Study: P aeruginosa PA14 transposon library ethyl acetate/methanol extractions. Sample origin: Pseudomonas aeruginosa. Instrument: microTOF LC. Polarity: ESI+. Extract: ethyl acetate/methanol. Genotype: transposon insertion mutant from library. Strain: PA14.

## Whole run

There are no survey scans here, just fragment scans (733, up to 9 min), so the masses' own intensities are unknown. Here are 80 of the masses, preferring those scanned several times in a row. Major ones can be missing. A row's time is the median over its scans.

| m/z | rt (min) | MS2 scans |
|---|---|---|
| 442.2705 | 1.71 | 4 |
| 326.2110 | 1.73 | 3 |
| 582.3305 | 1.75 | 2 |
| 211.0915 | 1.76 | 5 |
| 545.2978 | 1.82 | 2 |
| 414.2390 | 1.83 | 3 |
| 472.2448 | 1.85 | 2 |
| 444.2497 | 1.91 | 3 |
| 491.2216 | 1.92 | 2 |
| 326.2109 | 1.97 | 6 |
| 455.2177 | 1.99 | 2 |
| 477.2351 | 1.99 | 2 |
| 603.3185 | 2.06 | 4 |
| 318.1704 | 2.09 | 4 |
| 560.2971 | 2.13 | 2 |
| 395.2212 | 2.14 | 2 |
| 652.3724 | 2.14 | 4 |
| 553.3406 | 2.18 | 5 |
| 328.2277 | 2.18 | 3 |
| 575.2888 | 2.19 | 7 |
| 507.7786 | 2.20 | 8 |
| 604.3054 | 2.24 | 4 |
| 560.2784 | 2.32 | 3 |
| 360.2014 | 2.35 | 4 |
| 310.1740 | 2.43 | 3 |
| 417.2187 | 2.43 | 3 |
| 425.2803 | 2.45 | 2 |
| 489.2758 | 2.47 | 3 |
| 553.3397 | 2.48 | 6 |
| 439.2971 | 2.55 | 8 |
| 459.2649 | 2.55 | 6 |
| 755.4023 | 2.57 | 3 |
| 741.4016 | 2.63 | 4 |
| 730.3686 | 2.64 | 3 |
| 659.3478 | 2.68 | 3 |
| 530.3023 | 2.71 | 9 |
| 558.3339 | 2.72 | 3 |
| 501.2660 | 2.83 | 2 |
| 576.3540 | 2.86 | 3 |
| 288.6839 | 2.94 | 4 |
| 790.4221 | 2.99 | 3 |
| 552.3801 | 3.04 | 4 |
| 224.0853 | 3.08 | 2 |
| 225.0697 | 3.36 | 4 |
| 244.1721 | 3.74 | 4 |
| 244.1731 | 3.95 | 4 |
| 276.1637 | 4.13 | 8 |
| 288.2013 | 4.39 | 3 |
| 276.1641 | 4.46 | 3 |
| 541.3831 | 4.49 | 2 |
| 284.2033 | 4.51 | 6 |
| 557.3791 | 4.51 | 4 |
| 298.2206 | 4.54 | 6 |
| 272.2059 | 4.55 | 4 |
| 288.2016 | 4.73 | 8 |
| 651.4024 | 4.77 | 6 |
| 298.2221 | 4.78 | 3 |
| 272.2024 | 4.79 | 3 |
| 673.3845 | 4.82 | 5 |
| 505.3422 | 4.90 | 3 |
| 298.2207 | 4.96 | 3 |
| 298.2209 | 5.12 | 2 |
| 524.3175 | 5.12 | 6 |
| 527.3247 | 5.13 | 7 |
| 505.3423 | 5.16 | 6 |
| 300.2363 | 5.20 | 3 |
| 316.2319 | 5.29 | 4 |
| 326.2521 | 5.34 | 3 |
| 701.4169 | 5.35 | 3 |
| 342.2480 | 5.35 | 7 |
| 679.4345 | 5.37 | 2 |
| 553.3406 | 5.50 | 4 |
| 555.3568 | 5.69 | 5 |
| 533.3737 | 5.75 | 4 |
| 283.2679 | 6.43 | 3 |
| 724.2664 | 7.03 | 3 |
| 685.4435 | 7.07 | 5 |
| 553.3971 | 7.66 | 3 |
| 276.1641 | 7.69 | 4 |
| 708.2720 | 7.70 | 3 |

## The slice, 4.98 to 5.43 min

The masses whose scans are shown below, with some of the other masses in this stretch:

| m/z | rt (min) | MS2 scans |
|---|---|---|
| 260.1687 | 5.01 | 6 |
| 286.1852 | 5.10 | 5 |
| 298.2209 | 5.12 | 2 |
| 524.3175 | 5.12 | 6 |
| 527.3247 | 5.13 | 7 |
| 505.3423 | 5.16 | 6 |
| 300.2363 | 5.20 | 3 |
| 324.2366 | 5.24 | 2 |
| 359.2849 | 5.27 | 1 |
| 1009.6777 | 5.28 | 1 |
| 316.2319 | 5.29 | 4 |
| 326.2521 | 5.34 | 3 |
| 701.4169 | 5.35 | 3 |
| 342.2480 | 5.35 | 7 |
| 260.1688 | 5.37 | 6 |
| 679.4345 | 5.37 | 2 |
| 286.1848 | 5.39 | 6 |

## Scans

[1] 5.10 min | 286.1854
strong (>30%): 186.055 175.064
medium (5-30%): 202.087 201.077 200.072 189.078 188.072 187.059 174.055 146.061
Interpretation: Likely calcium adduct ion: CaC15H29NNa+.

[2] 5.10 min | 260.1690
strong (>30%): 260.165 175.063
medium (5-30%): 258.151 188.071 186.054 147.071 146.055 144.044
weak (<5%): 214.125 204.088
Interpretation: Likely formula C16H21NO2 ([M+H]+, ion C16H22NO2+).
Fragment ions: 260.165 = C16H22NO2+ (precursor); 214.125 = C14H16NO+ (C2H6O lost); 188.071 = C11H10NO2+ (C5H12 lost); 144.044 = C9H6NO+
Possible structures for C16H21NO2 [M+H]+ (probability): 2-heptyl-3-hydroxy-4(1H)-Quinolone, CCCCCCCc1nc2ccccc2c(O)c1O 25%; other 75%

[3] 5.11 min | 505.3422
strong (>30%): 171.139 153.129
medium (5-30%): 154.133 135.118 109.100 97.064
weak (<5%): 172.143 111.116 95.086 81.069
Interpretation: Likely Rha-C10-C10, CCCCCCCC(CC(=O)O)OC(=O)CC(CCCCCCC)OC1OC(C)C(O)C(O)C1O or a close isomer (C26H48O9, [M+H]+). Likely class: Fatty Acyls.
Fragment ions: 171.139 = C10H19O2+; 153.129 = C10H17O+; 135.118 = C10H15+; 111.116 = C8H15+; 109.100 = C8H13+; 97.064 = C6H9O+

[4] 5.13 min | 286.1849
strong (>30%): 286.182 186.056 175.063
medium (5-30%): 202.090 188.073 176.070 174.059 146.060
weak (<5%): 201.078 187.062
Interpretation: Likely calcium adduct ion: CaC15H29NNa+.

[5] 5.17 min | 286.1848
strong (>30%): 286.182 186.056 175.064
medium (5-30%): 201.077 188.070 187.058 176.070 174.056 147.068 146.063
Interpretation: Likely calcium adduct ion: CaC15H29NNa+.

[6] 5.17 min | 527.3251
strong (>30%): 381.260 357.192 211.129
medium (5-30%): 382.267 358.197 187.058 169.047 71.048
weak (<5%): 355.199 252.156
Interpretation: Elutes with scan 3, and the two masses fit one molecule, C26H48O9, as [M+H]+ there and [M+Na]+ here. Likely Rha-C10-C10, CCCCCCCC(CC(=O)O)OC(=O)CC(CCCCCCC)OC1OC(C)C(O)C(O)C1O or a close isomer (C26H48O9, [M+Na]+). Likely class: Fatty Acyls.
Fragment ions: 381.260 = C20H38NaO5+; 355.199 = C15H31O9+; 211.129 = C10H20NaO3+; 169.047 = C6H10NaO4+; 71.048 = C4H7O+

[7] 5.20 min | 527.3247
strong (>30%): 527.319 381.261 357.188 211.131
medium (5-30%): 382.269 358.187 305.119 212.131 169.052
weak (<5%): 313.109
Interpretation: Elutes with scan 3, and together they fit one molecule, C26H48O9, as [M+H]+ there and [M+Na]+ here. Likely Rha-C10-C10, CCCCCCCC(CC(=O)O)OC(=O)CC(CCCCCCC)OC1OC(C)C(O)C(O)C1O or a close isomer (C26H48O9, [M+Na]+). Likely class: Fatty Acyls.
Fragment ions: 527.319 = C26H48NaO9+ (precursor); 381.261 = C20H38NaO5+; 305.119 = C11H22NaO8+

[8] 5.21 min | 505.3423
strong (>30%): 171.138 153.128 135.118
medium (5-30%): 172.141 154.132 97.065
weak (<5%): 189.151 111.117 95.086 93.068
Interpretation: Likely Rha-C10-C10, CCCCCCCC(CC(=O)O)OC(=O)CC(CCCCCCC)OC1OC(C)C(O)C(O)C1O or a close isomer (C26H48O9, [M+H]+). Likely class: Fatty Acyls.
Fragment ions: 171.138 = C10H19O2+; 153.128 = C10H17O+; 135.118 = C10H15+; 97.065 = C6H9O+

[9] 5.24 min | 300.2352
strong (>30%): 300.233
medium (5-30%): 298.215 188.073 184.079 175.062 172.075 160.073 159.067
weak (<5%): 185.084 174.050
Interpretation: Ion formula C20H30NO+; adduct and structure open. This scan alone may not settle the call.

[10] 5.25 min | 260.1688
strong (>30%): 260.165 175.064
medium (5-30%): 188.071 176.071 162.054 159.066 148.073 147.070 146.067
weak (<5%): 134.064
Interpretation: Likely calcium adduct ion: CaC15H26N+. This scan alone may not settle the call.

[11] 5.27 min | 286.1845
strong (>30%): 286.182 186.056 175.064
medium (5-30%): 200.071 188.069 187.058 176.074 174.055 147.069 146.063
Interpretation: Likely calcium adduct ion: CaC15H29NNa+.

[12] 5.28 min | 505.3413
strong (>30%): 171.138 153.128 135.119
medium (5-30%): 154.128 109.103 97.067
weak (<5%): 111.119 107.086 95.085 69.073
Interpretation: Likely Rha-C10-C10, CCCCCCCC(CC(=O)O)OC(=O)CC(CCCCCCC)OC1OC(C)C(O)C(O)C1O or a close isomer (C26H48O9, [M+H]+). Likely class: Fatty Acyls.
Fragment ions: 171.138 = C10H19O2+; 153.128 = C10H17O+; 135.119 = C10H15+; 97.067 = C6H9O+

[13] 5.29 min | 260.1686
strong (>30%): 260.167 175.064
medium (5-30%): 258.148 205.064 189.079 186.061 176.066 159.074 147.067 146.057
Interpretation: Likely calcium adduct ion: CaC15H26N+. This scan alone may not settle the call.

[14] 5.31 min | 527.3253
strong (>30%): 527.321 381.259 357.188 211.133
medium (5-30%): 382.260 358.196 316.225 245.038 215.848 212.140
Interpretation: This mass peaks at the same time as that of scan 3, and the two masses fit one molecule, C26H48O9, as [M+H]+ there and [M+Na]+ here. [M+Na]+ of C26H48O9; a weak lead is Rha-C10-C10, CCCCCCCC(CC(=O)O)OC(=O)CC(CCCCCCC)OC1OC(C)C(O)C(O)C1O or something close to it. This scan alone may not settle the call.
Fragment ions: 527.321 = C26H48NaO9+ (precursor); 381.259 = C20H38NaO5+; 211.133 = C12H19O3+

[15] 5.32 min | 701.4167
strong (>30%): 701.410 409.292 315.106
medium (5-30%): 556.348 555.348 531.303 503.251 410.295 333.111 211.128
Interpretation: Likely formula C34H62O13 ([M+Na]+, ion C34H62NaO13+). Likely class: Fatty Acyls.
Fragment ions: 701.410 = C34H62NaO13+ (precursor); 555.348 = C28H52NaO9+; 531.303 = C23H47O13+; 211.128 = C10H20NaO3+

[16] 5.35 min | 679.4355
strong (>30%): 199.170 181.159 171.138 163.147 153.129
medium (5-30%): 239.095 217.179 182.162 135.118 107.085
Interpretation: Comes out with scan 15, and together they fit one molecule, C34H62O13, as [M+Na]+ there and [M+H]+ here. [M+H]+ of C34H62O13; a weak lead is CCCCCCCCCC(CC(=O)O)OC(=O)CC(CCCCCCC)OC1OC(C)C(O)C(O)C1OC1OC(C)C(O)C(O)C1O or something close to it. Likely class: Fatty Acyls.
Fragment ions: 217.179 = C12H25O3+; 199.170 = C12H23O2+; 181.159 = C12H21O+; 171.138 = C10H19O2+; 163.147 = C12H19+; 153.129 = C10H17O+; 135.118 = C10H15+; 107.085 = C8H11+
Possible structures for C34H62O13 [M+H]+ (probability): CCCCCCCCCC(CC(=O)O)OC(=O)CC(CCCCCCC)OC1OC(C)C(O)C(O)C1OC1OC(C)C(O)C(O)C1O 16%; CCCCCCCCCC(CC(=O)OC(CCCCCCC)CC(=O)O)OC1OC(C)C(O)C(O)C1OC1OC(C)C(O)C(O)C1O 14%; CCCCCCCCCC(CC(=O)O)OC(=O)CC(CCCCCCC)OC1OC(C)C(O)C(OC2OC(C)C(O)C(O)C2O)C1O 4%; other 66%

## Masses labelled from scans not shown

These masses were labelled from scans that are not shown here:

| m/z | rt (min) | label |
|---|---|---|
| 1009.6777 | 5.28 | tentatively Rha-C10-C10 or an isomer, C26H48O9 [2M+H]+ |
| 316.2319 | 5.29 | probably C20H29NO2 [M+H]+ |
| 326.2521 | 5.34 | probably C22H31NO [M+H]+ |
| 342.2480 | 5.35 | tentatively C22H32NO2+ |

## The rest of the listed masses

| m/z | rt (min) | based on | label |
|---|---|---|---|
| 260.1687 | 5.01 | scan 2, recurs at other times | probably C16H21NO2 [M+H]+ (perhaps background, or a peak's tail) |
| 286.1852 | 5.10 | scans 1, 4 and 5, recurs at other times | probably a calcium adduct ion (perhaps background, or a peak's tail) |
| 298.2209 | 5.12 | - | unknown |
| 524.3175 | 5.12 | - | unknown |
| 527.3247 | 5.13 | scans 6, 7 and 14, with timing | probably [M+Na]+ of the molecule that gives 505.3423 (likely Rha-C10-C10 or an isomer) |
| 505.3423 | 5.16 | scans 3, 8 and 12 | likely Rha-C10-C10 or an isomer, C26H48O9 [M+H]+ |
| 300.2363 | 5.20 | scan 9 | probably C20H30NO+ |
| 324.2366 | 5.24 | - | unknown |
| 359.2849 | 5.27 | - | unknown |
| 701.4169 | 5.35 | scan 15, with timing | probably [M+Na]+ of the molecule that gives 679.4345 (C34H62O13) |
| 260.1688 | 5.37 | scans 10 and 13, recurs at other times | probably a calcium adduct ion (perhaps background, or a peak's tail) |
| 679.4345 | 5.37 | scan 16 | tentatively CCCCCCCCCC(CC(=O)O)OC(=O)CC(CCCCCCC)OC1OC(C)C(O)C(O)C1OC1OC(C)C(O)C(O)C1O or an isomer, C34H62O13 [M+H]+ |
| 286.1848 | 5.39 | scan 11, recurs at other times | probably a calcium adduct ion (perhaps background, or a peak's tail) |

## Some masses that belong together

- At 5.16 min, 2 masses probably come from one molecule, likely Rha-C10-C10 or an isomer (C26H48O9): 505.3423 [M+H]+ and 527.3247 [M+Na]+.
- At 5.37 min, 2 masses probably come from one molecule, tentatively CCCCCCCCCC(CC(=O)O)OC(=O)CC(CCCCCCC)OC1OC(C)C(O)C(O)C1OC1OC(C)C(O)C(O)C1O or an isomer (C34H62O13): 679.4345 [M+H]+ and 701.4169 [M+Na]+.